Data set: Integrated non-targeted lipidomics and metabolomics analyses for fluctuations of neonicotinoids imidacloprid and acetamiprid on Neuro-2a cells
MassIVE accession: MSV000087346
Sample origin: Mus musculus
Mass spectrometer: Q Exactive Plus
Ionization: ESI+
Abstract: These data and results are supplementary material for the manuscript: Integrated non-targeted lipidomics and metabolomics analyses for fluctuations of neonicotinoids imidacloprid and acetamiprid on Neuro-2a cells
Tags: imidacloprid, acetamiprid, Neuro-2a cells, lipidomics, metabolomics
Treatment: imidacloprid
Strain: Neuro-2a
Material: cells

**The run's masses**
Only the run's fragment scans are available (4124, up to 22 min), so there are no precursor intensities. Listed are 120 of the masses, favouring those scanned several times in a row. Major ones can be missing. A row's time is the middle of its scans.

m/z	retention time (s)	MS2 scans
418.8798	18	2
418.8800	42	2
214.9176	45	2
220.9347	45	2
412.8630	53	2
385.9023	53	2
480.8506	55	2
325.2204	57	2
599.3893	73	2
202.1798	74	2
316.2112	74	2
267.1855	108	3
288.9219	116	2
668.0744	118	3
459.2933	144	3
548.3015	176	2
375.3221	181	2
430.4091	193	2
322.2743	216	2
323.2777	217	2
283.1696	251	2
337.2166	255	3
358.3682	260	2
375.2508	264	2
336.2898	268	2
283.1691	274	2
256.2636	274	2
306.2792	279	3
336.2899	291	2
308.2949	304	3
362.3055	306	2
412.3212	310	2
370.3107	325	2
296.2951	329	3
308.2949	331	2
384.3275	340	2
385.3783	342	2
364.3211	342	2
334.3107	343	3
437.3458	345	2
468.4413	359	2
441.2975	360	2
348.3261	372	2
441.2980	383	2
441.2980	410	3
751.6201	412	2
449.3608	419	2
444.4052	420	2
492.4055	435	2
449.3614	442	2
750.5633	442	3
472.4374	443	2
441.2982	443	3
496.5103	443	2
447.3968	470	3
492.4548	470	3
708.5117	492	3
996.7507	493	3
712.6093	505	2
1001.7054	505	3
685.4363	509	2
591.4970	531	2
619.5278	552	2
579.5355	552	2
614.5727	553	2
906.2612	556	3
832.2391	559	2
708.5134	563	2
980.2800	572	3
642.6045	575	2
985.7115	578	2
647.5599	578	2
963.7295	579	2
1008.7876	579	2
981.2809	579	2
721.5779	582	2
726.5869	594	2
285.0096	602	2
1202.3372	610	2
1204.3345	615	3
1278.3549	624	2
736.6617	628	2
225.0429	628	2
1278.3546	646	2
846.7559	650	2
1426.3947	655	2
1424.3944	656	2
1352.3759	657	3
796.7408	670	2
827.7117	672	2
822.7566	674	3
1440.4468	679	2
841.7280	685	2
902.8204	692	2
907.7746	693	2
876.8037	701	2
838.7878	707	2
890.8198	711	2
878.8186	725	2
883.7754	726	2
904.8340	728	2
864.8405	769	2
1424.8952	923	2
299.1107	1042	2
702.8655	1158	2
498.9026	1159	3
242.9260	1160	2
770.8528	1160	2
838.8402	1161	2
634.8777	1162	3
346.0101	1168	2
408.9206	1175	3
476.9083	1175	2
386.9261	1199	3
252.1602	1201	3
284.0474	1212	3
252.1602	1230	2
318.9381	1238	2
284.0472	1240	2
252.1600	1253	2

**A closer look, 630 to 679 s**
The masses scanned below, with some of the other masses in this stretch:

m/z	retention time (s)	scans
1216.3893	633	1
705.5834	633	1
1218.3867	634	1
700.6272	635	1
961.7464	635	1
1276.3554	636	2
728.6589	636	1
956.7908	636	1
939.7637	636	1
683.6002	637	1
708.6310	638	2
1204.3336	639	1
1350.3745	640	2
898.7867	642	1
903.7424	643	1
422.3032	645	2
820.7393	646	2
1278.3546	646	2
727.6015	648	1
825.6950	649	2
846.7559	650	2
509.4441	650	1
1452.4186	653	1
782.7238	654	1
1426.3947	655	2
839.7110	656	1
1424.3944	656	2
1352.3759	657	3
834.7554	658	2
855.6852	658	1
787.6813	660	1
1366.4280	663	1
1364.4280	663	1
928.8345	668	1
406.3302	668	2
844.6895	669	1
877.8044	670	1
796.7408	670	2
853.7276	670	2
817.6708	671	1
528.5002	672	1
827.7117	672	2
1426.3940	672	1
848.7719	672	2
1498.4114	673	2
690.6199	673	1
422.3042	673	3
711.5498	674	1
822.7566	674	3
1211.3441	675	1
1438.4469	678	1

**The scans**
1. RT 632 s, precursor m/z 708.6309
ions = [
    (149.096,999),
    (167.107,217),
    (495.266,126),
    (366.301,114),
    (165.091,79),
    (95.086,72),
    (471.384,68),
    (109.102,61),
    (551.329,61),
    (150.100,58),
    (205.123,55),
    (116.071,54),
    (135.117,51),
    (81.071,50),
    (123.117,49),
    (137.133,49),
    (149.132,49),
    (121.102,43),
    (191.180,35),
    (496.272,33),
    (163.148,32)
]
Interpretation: Candidate ion formulas, none certain: C47H82NO3+, score 0.72. Under C47H82NO3+: fragment formulas: 471.384 C31H51O3+, 366.301 C22H40NO3+, 205.123 C13H17O2+, 167.107 C10H15O2+, 165.091 C10H13O2+, 149.132 C11H17+, 149.096 C10H13O+, 137.133 C10H17+, 135.117 C10H15+, 121.102 C9H13+, 109.102 C8H13+, 95.086 C7H11+, 81.071 C6H9+.

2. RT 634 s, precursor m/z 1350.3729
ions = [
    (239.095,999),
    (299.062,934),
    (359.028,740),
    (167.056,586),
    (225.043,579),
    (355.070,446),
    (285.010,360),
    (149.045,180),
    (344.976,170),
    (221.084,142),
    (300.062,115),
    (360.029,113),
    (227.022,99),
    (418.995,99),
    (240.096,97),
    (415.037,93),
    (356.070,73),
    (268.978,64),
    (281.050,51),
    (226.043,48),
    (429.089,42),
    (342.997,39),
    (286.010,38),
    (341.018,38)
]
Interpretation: Reads as siloxane background ion. Confidence 0.95.

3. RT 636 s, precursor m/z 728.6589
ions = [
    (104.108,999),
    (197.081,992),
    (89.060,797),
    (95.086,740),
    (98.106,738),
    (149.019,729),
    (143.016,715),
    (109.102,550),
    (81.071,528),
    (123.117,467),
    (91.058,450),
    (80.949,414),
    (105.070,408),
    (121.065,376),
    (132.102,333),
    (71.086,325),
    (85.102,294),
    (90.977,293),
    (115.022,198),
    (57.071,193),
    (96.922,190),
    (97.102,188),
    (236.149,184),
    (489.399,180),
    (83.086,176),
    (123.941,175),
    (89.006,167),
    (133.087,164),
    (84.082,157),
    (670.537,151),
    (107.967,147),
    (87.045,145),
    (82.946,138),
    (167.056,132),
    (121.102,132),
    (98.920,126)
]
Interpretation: Small ions: 133.087 C6H13O3+, 121.102 C9H13+, 109.102 C8H13+, 105.070 C8H9+, 104.108 C5H14NO+, 97.102 C7H13+, 95.086 C7H11+, 89.060 C4H9O2+, 87.045 C4H7O2+, 85.102 C6H13+, 84.082 C5H10N+, 83.086 C6H11+, 81.071 C6H9+, 71.086 C5H11+, 57.071 C4H9+. Possible markers: 133.087 (polyethylene glycol unit), 104.108 (choline), 89.060 (polyethylene glycol unit).

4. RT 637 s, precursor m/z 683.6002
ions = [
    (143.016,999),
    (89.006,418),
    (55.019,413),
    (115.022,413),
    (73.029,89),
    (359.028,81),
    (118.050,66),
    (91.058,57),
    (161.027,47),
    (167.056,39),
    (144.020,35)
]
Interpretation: Small ions: 118.050 C4H8NO3+, 73.029 C3H5O2+, 55.019 C3H3O+.

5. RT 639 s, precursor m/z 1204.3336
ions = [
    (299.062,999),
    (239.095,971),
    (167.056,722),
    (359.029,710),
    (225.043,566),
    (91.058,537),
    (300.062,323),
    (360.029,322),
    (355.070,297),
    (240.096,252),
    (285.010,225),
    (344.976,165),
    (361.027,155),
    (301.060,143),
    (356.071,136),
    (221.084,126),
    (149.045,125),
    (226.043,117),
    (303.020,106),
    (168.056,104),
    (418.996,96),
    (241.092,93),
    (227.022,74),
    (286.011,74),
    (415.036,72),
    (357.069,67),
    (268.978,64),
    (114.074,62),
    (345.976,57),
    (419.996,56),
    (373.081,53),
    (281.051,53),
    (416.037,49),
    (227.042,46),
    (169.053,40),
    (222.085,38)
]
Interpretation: Reads as siloxane background ion. Confidence 0.95.

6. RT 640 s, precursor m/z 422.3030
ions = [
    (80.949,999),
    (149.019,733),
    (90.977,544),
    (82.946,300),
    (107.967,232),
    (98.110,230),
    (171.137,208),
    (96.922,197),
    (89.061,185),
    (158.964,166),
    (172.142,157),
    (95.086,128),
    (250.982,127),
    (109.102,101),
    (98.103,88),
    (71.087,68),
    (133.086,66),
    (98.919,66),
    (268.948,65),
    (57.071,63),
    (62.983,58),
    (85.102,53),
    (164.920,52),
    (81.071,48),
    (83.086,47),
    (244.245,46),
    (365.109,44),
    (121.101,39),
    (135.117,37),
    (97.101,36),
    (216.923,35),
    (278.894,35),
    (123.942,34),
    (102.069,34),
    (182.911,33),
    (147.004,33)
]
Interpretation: Small ions: 109.102 C8H13+, 95.086 C7H11+, 89.061 C4H9O2+, 85.102 C6H13+, 71.087 C5H11+, 57.071 C4H9+. Possible markers: 89.061 (polyethylene glycol unit).

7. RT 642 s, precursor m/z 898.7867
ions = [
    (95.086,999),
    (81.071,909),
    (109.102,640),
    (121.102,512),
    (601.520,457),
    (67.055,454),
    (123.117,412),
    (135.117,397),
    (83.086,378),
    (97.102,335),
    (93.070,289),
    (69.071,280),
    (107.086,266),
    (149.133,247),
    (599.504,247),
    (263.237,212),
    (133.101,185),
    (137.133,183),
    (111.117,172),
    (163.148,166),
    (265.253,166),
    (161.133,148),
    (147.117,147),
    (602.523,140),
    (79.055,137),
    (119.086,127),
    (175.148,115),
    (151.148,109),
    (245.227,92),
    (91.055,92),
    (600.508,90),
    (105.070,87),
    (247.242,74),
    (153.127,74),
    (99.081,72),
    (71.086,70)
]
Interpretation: triacylglycerol; TG 54:5; C57H100O6; [M+NH4]+.
Annotated peaks:
67.055: C5H7+
69.071: C5H9+
71.086: C5H11+
79.055: C6H7+
81.071: C6H9+
83.086: C6H11+
91.055: C7H7+
93.070: C7H9+
95.086: C7H11+
97.102: C7H13+
99.081: C6H11O+
105.070: C8H9+
107.086: C8H11+
109.102: C8H13+
111.117: C8H15+
119.086: C9H11+
121.102: C9H13+
133.101: C10H13+
135.117: C10H15+
137.133: C10H17+
147.117: C11H15+
149.133: C11H17+
151.148: C11H19+
153.127: C10H17O+
161.133: C12H17+
163.148: C12H19+
175.148: C13H19+
245.227: C18H29+
247.242: C18H31+
263.237: C18H31O+
265.253: C18H33O+
599.504: C39H67O4+
601.520: C39H69O4+

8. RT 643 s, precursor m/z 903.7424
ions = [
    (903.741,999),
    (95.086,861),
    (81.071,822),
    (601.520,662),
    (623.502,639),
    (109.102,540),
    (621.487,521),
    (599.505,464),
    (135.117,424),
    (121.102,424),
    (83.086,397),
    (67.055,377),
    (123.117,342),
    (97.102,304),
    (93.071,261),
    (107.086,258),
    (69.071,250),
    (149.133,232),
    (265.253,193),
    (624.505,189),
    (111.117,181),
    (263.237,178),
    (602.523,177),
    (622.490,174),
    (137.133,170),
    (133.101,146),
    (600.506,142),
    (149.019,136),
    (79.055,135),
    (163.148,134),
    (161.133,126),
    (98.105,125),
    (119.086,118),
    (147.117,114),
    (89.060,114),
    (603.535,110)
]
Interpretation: Elutes with scan 7, and together they fit one molecule, C57H100O6, as [M+NH4]+ there and [M+Na]+ here. The ion is then C57H100NaO6+.
Annotated peaks:
67.055: C5H7+
69.071: C5H9+
79.055: C6H7+
81.071: C6H9+
83.086: C6H11+
93.071: C7H9+
95.086: C7H11+
97.102: C7H13+
107.086: C8H11+
109.102: C8H13+
111.117: C8H15+
119.086: C9H11+
121.102: C9H13+
133.101: C10H13+
135.117: C10H15+
137.133: C10H17+
147.117: C11H15+
149.133: C11H17+
161.133: C12H17+
163.148: C12H19+
263.237: C18H31O+
265.253: C18H33O+
621.487: C39H66NaO4+
623.502: C39H68NaO4+
903.741: precursor

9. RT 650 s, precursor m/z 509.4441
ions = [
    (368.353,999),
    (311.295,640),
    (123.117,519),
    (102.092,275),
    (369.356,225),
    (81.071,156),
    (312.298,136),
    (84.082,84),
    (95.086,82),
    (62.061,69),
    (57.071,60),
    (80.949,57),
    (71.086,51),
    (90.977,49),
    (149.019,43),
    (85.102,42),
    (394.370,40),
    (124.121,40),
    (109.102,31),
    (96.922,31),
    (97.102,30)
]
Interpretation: Small ions: 102.092 C5H12NO+, 95.086 C7H11+, 84.082 C5H10N+, 81.071 C6H9+, 71.086 C5H11+, 62.061 C2H8NO+, 57.071 C4H9+.

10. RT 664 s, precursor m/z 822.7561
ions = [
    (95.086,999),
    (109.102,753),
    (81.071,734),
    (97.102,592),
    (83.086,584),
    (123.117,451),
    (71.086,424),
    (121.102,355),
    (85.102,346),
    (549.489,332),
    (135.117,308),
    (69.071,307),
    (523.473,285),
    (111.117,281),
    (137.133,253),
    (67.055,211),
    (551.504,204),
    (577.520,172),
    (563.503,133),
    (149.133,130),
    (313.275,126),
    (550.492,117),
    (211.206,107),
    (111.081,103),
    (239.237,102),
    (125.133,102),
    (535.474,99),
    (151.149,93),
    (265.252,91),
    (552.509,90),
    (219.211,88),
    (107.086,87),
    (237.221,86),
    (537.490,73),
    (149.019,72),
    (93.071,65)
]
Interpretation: Level 3: TG 48:1 | C51H96O6 | [M+NH4]+.
Annotated peaks:
67.055: C5H7+
69.071: C5H9+
71.086: C5H11+
81.071: C6H9+
83.086: C6H11+
85.102: C6H13+
93.071: C7H9+
95.086: C7H11+
97.102: C7H13+
107.086: C8H11+
109.102: C8H13+
111.081: C7H11O+
111.117: C8H15+
121.102: C9H13+
125.133: C9H17+
135.117: C10H15+
137.133: C10H17+
149.133: C11H17+
151.149: C11H19+
211.206: C14H27O+
219.211: C16H27+
239.237: C16H31O+
313.275: C19H37O3+
523.473: C33H63O4+
535.474: C34H63O4+
537.490: C34H65O4+
549.489: C35H65O4+
551.504: C35H67O4+
563.503: C36H67O4+
577.520: C37H69O4+

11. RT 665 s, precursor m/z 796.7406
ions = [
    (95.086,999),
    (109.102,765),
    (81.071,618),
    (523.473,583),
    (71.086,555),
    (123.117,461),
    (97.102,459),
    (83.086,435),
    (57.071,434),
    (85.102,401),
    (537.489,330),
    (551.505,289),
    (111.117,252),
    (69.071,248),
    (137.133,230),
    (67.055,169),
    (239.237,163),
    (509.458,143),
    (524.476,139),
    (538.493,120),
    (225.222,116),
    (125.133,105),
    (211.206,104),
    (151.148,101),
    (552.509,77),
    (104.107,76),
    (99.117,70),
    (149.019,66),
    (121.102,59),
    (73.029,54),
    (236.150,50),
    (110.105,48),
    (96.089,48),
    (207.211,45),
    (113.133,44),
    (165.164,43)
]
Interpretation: [M+NH4]+ of TG 46:0, C49H94O6 (rule-based lipid annotation).
Annotated peaks:
57.071: C4H9+
67.055: C5H7+
69.071: C5H9+
71.086: C5H11+
73.029: C3H5O2+
81.071: C6H9+
83.086: C6H11+
85.102: C6H13+
95.086: C7H11+
97.102: C7H13+
99.117: C7H15+
109.102: C8H13+
111.117: C8H15+
113.133: C8H17+
121.102: C9H13+
125.133: C9H17+
137.133: C10H17+
151.148: C11H19+
165.164: C12H21+
211.206: C14H27O+
225.222: C15H29O+
236.150: C10H22NO5+
509.458: C32H61O4+
523.473: C33H63O4+
537.489: C34H65O4+
551.505: C35H67O4+

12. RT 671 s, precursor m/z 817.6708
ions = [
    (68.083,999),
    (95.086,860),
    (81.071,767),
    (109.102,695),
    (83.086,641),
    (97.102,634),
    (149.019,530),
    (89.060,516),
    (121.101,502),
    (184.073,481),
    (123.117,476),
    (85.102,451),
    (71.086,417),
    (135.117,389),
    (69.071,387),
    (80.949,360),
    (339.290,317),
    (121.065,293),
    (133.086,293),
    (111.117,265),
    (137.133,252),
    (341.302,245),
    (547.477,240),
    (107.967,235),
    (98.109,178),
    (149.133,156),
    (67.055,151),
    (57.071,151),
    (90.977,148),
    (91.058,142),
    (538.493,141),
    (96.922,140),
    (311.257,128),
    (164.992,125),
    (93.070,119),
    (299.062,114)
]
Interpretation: Comes out with scan 11, and the two masses fit one molecule, C49H94O6, as [M+NH4]+ there and [M+K]+ here. From this scan alone: Small ions: 149.133 C11H17+, 137.133 C10H17+, 135.117 C10H15+, 121.101 C9H13+, 121.065 C8H9O+, 111.117 C8H15+, 109.102 C8H13+, 97.102 C7H13+, 95.086 C7H11+, 93.070 C7H9+, 89.060 C4H9O2+, 85.102 C6H13+, 83.086 C6H11+, 81.071 C6H9+, 71.086 C5H11+, 69.071 C5H9+, 67.055 C5H7+, 57.071 C4H9+. Possible markers: 89.060 (polyethylene glycol unit).

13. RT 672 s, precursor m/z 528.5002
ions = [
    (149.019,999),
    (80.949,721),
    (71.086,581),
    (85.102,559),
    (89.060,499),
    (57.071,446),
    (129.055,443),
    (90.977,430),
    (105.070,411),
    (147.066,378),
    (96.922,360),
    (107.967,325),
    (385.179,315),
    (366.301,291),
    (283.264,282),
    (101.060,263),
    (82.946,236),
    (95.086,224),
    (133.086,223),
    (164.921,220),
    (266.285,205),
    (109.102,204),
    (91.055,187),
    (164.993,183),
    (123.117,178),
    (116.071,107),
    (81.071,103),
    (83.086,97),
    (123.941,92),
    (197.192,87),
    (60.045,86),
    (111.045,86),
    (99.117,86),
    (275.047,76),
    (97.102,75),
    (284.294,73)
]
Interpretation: Ion formula probably C32H66NO4+. Another ion of the same compound would help confirm this. Confidence 0.53.
Annotated peaks:
57.071: C4H9+
71.086: C5H11+
81.071: C6H9+
83.086: C6H11+
85.102: C6H13+
91.055: C7H7+
95.086: C7H11+
97.102: C7H13+
99.117: C7H15+
101.060: C5H9O2+
105.070: C8H9+
109.102: C8H13+
111.045: C6H7O2+
129.055: C6H9O3+
147.066: C6H11O4+
197.192: C13H25O+
266.285: C18H36N+
283.264: C18H35O2+

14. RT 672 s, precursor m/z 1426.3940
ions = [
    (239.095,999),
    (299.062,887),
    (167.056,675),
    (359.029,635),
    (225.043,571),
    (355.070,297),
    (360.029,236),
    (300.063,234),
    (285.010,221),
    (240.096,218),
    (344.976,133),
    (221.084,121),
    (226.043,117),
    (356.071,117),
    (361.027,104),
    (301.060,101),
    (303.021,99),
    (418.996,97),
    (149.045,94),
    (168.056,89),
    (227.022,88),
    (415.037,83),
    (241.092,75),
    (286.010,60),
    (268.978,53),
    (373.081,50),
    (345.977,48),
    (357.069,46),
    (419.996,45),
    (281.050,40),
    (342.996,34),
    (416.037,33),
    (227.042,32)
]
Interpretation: Reads as siloxane background ion. Confidence 0.95.

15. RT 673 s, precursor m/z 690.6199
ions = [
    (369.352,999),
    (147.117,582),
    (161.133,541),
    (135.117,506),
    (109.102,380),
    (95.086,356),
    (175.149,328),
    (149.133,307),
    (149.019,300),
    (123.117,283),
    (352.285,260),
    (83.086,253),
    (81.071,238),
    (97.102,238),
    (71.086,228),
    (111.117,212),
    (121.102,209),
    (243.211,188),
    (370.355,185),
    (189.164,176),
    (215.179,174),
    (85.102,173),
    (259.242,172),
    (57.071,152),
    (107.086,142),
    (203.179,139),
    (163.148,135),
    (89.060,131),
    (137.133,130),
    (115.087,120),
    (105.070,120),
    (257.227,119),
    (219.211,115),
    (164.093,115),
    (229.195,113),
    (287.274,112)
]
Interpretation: CE 20:4, C47H76O2, [M+NH4]+; cholesteryl ester by its class-specific fragments. Double-bond position and branching are not determined.
Annotated peaks:
57.071: C4H9+
71.086: C5H11+
81.071: C6H9+
83.086: C6H11+
85.102: C6H13+
95.086: C7H11+
97.102: C7H13+
105.070: C8H9+
107.086: C8H11+
109.102: C8H13+
111.117: C8H15+
121.102: C9H13+
135.117: C10H15+
137.133: C10H17+
147.117: C11H15+
149.133: C11H17+
161.133: C12H17+
163.148: C12H19+
175.149: C13H19+
189.164: C14H21+
203.179: C15H23+
219.211: C16H27+
229.195: C17H25+
243.211: C18H27+
257.227: C19H29+
259.242: C19H31+
287.274: C21H35+
369.352: C27H45+

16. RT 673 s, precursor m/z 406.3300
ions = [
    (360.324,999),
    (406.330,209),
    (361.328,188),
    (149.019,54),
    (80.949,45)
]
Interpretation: C23H45NNaO3+; most likely C23H45NO3 as [M+Na]+. No structure assigned. Another ion of the same compound would help confirm this. Confidence 0.86.
Annotated peaks:
360.324: C22H43NNaO+ loss of CH2O2
406.330: precursor

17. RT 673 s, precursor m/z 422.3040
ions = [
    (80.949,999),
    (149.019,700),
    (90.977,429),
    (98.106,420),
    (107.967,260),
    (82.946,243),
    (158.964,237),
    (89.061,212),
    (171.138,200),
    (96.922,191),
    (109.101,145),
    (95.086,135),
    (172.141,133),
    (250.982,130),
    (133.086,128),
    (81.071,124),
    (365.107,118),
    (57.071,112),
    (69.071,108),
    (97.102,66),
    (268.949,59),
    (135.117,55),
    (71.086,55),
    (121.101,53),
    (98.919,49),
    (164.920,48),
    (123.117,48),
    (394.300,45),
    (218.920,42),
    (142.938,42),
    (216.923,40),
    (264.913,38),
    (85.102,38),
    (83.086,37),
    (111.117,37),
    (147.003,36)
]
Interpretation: Small ions: 121.101 C9H13+, 109.101 C8H13+, 97.102 C7H13+, 95.086 C7H11+, 89.061 C4H9O2+, 81.071 C6H9+, 71.086 C5H11+, 69.071 C5H9+, 57.071 C4H9+. Possible markers: 89.061 (polyethylene glycol unit).

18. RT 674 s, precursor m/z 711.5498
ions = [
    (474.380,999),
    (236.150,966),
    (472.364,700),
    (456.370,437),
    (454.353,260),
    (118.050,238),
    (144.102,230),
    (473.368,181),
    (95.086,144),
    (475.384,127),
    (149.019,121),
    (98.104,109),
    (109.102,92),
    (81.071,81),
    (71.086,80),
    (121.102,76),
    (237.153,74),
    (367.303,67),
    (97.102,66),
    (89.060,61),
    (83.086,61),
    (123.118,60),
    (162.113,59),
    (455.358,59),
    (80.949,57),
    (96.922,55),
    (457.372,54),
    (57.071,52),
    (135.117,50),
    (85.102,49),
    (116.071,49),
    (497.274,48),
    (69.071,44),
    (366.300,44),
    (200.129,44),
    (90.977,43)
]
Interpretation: Appears at about the same time as scan 15, and together they fit one molecule, C47H76O2, as [M+NH4]+ there and [M+K]+ here. That would make the ion C47H76KO2+.

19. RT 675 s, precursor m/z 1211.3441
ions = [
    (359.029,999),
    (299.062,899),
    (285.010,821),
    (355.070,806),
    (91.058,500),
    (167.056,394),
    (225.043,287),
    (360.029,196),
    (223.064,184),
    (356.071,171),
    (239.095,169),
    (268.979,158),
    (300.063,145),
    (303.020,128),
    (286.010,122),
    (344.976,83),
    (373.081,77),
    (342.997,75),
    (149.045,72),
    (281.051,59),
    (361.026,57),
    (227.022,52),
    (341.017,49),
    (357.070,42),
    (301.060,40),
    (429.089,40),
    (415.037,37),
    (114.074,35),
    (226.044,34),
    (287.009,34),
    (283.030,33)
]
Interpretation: Reads as siloxane background ion. Confidence 0.95.

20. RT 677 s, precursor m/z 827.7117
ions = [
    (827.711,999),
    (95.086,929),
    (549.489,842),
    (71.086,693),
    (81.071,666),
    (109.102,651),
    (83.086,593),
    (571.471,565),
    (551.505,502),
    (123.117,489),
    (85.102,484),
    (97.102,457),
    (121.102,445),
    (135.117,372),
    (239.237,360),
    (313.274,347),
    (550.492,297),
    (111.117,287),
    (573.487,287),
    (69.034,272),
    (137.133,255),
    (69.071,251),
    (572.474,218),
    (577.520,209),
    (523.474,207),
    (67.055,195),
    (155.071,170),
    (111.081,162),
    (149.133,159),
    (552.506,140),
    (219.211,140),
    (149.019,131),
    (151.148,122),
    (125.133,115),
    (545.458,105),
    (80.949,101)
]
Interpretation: This mass peaks at the same time as that of scan 10, and together they fit one molecule, C51H96O6, as [M+NH4]+ there and [M+Na]+ here. The ion is then C51H96NaO6+.
Annotated peaks:
67.055: C5H7+
69.034: C4H5O+
69.071: C5H9+
71.086: C5H11+
81.071: C6H9+
83.086: C6H11+
85.102: C6H13+
95.086: C7H11+
97.102: C7H13+
109.102: C8H13+
111.081: C7H11O+
111.117: C8H15+
121.102: C9H13+
125.133: C9H17+
135.117: C10H15+
137.133: C10H17+
149.133: C11H17+
151.148: C11H19+
155.071: C8H11O3+
219.211: C16H27+
239.237: C16H31O+
313.274: C19H37O3+
571.471: C35H64NaO4+
573.487: C35H66NaO4+
827.711: precursor

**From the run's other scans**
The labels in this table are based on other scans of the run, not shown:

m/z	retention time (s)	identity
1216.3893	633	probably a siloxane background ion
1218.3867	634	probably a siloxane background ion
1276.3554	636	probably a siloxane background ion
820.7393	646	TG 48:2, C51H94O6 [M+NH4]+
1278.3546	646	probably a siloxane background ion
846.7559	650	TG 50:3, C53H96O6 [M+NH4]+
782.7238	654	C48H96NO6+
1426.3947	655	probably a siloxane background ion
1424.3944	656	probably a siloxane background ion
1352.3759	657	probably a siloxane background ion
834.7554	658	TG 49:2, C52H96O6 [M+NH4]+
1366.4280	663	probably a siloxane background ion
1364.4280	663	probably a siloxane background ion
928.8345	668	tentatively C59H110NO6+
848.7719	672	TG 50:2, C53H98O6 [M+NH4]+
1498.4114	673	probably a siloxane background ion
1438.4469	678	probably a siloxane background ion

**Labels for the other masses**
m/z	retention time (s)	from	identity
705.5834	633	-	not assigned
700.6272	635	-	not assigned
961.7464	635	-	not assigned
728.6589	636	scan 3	not assigned
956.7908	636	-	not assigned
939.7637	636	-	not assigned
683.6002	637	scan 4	not assigned
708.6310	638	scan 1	not assigned
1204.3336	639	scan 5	probably a siloxane background ion
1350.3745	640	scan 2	probably a siloxane background ion
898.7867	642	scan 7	TG 54:5, C57H100O6 [M+NH4]+
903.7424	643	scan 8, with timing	probably [M+Na]+ of the molecule that gives 898.7867 (TG 54:5)
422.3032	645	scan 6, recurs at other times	not assigned (perhaps background, or a peak's tail)
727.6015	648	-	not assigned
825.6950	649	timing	probably [M+Na]+ of the molecule that gives 820.7393 (TG 48:2)
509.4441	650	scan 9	not assigned
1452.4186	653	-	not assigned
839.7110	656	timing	probably [M+Na]+ of the molecule that gives 834.7554 (TG 49:2)
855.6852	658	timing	probably [M+K]+ of the molecule that gives 834.7554 (TG 49:2)
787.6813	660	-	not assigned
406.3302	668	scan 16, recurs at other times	probably C23H45NO3 [M+Na]+ (perhaps background, or a peak's tail)
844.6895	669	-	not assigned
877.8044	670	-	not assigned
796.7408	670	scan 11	TG 46:0, C49H94O6 [M+NH4]+
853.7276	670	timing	probably [M+Na]+ of the molecule that gives 848.7719 (TG 50:2)
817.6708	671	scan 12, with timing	probably [M+K]+ of the molecule that gives 796.7408 (TG 46:0)
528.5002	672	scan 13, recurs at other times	tentatively C32H66NO4+ (perhaps background, or a peak's tail)
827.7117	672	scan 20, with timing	probably [M+Na]+ of the molecule that gives 822.7566 (TG 48:1)
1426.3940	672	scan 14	probably a siloxane background ion
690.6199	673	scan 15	CE 20:4, C47H76O2 [M+NH4]+
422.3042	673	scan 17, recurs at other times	not assigned (perhaps background, or a peak's tail)
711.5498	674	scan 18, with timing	probably [M+K]+ of the molecule that gives 690.6199 (CE 20:4)
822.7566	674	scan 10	TG 48:1, C51H96O6 [M+NH4]+
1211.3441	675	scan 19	probably a siloxane background ion

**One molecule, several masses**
- At 642 s, 2 masses probably come from one molecule, TG 54:5 (C57H100O6): 898.7867 [M+NH4]+ and 903.7424 [M+Na]+.
- At 646 s, 2 masses probably come from one molecule, TG 48:2 (C51H94O6): 820.7393 [M+NH4]+ and 825.6950 [M+Na]+.
- At 658 s, 3 masses probably come from one molecule, TG 49:2 (C52H96O6): 834.7554 [M+NH4]+, 839.7110 [M+Na]+ and 855.6852 [M+K]+.
- At 670 s, 2 masses probably come from one molecule, TG 46:0 (C49H94O6): 796.7408 [M+NH4]+ and 817.6708 [M+K]+.
- At 672 s, 2 masses probably come from one molecule, TG 50:2 (C53H98O6): 848.7719 [M+NH4]+ and 853.7276 [M+Na]+.
- At 673 s, 2 masses probably come from one molecule, CE 20:4 (C47H76O2): 690.6199 [M+NH4]+ and 711.5498 [M+K]+.
- At 674 s, 2 masses probably come from one molecule, TG 48:1 (C51H96O6): 822.7566 [M+NH4]+ and 827.7117 [M+Na]+.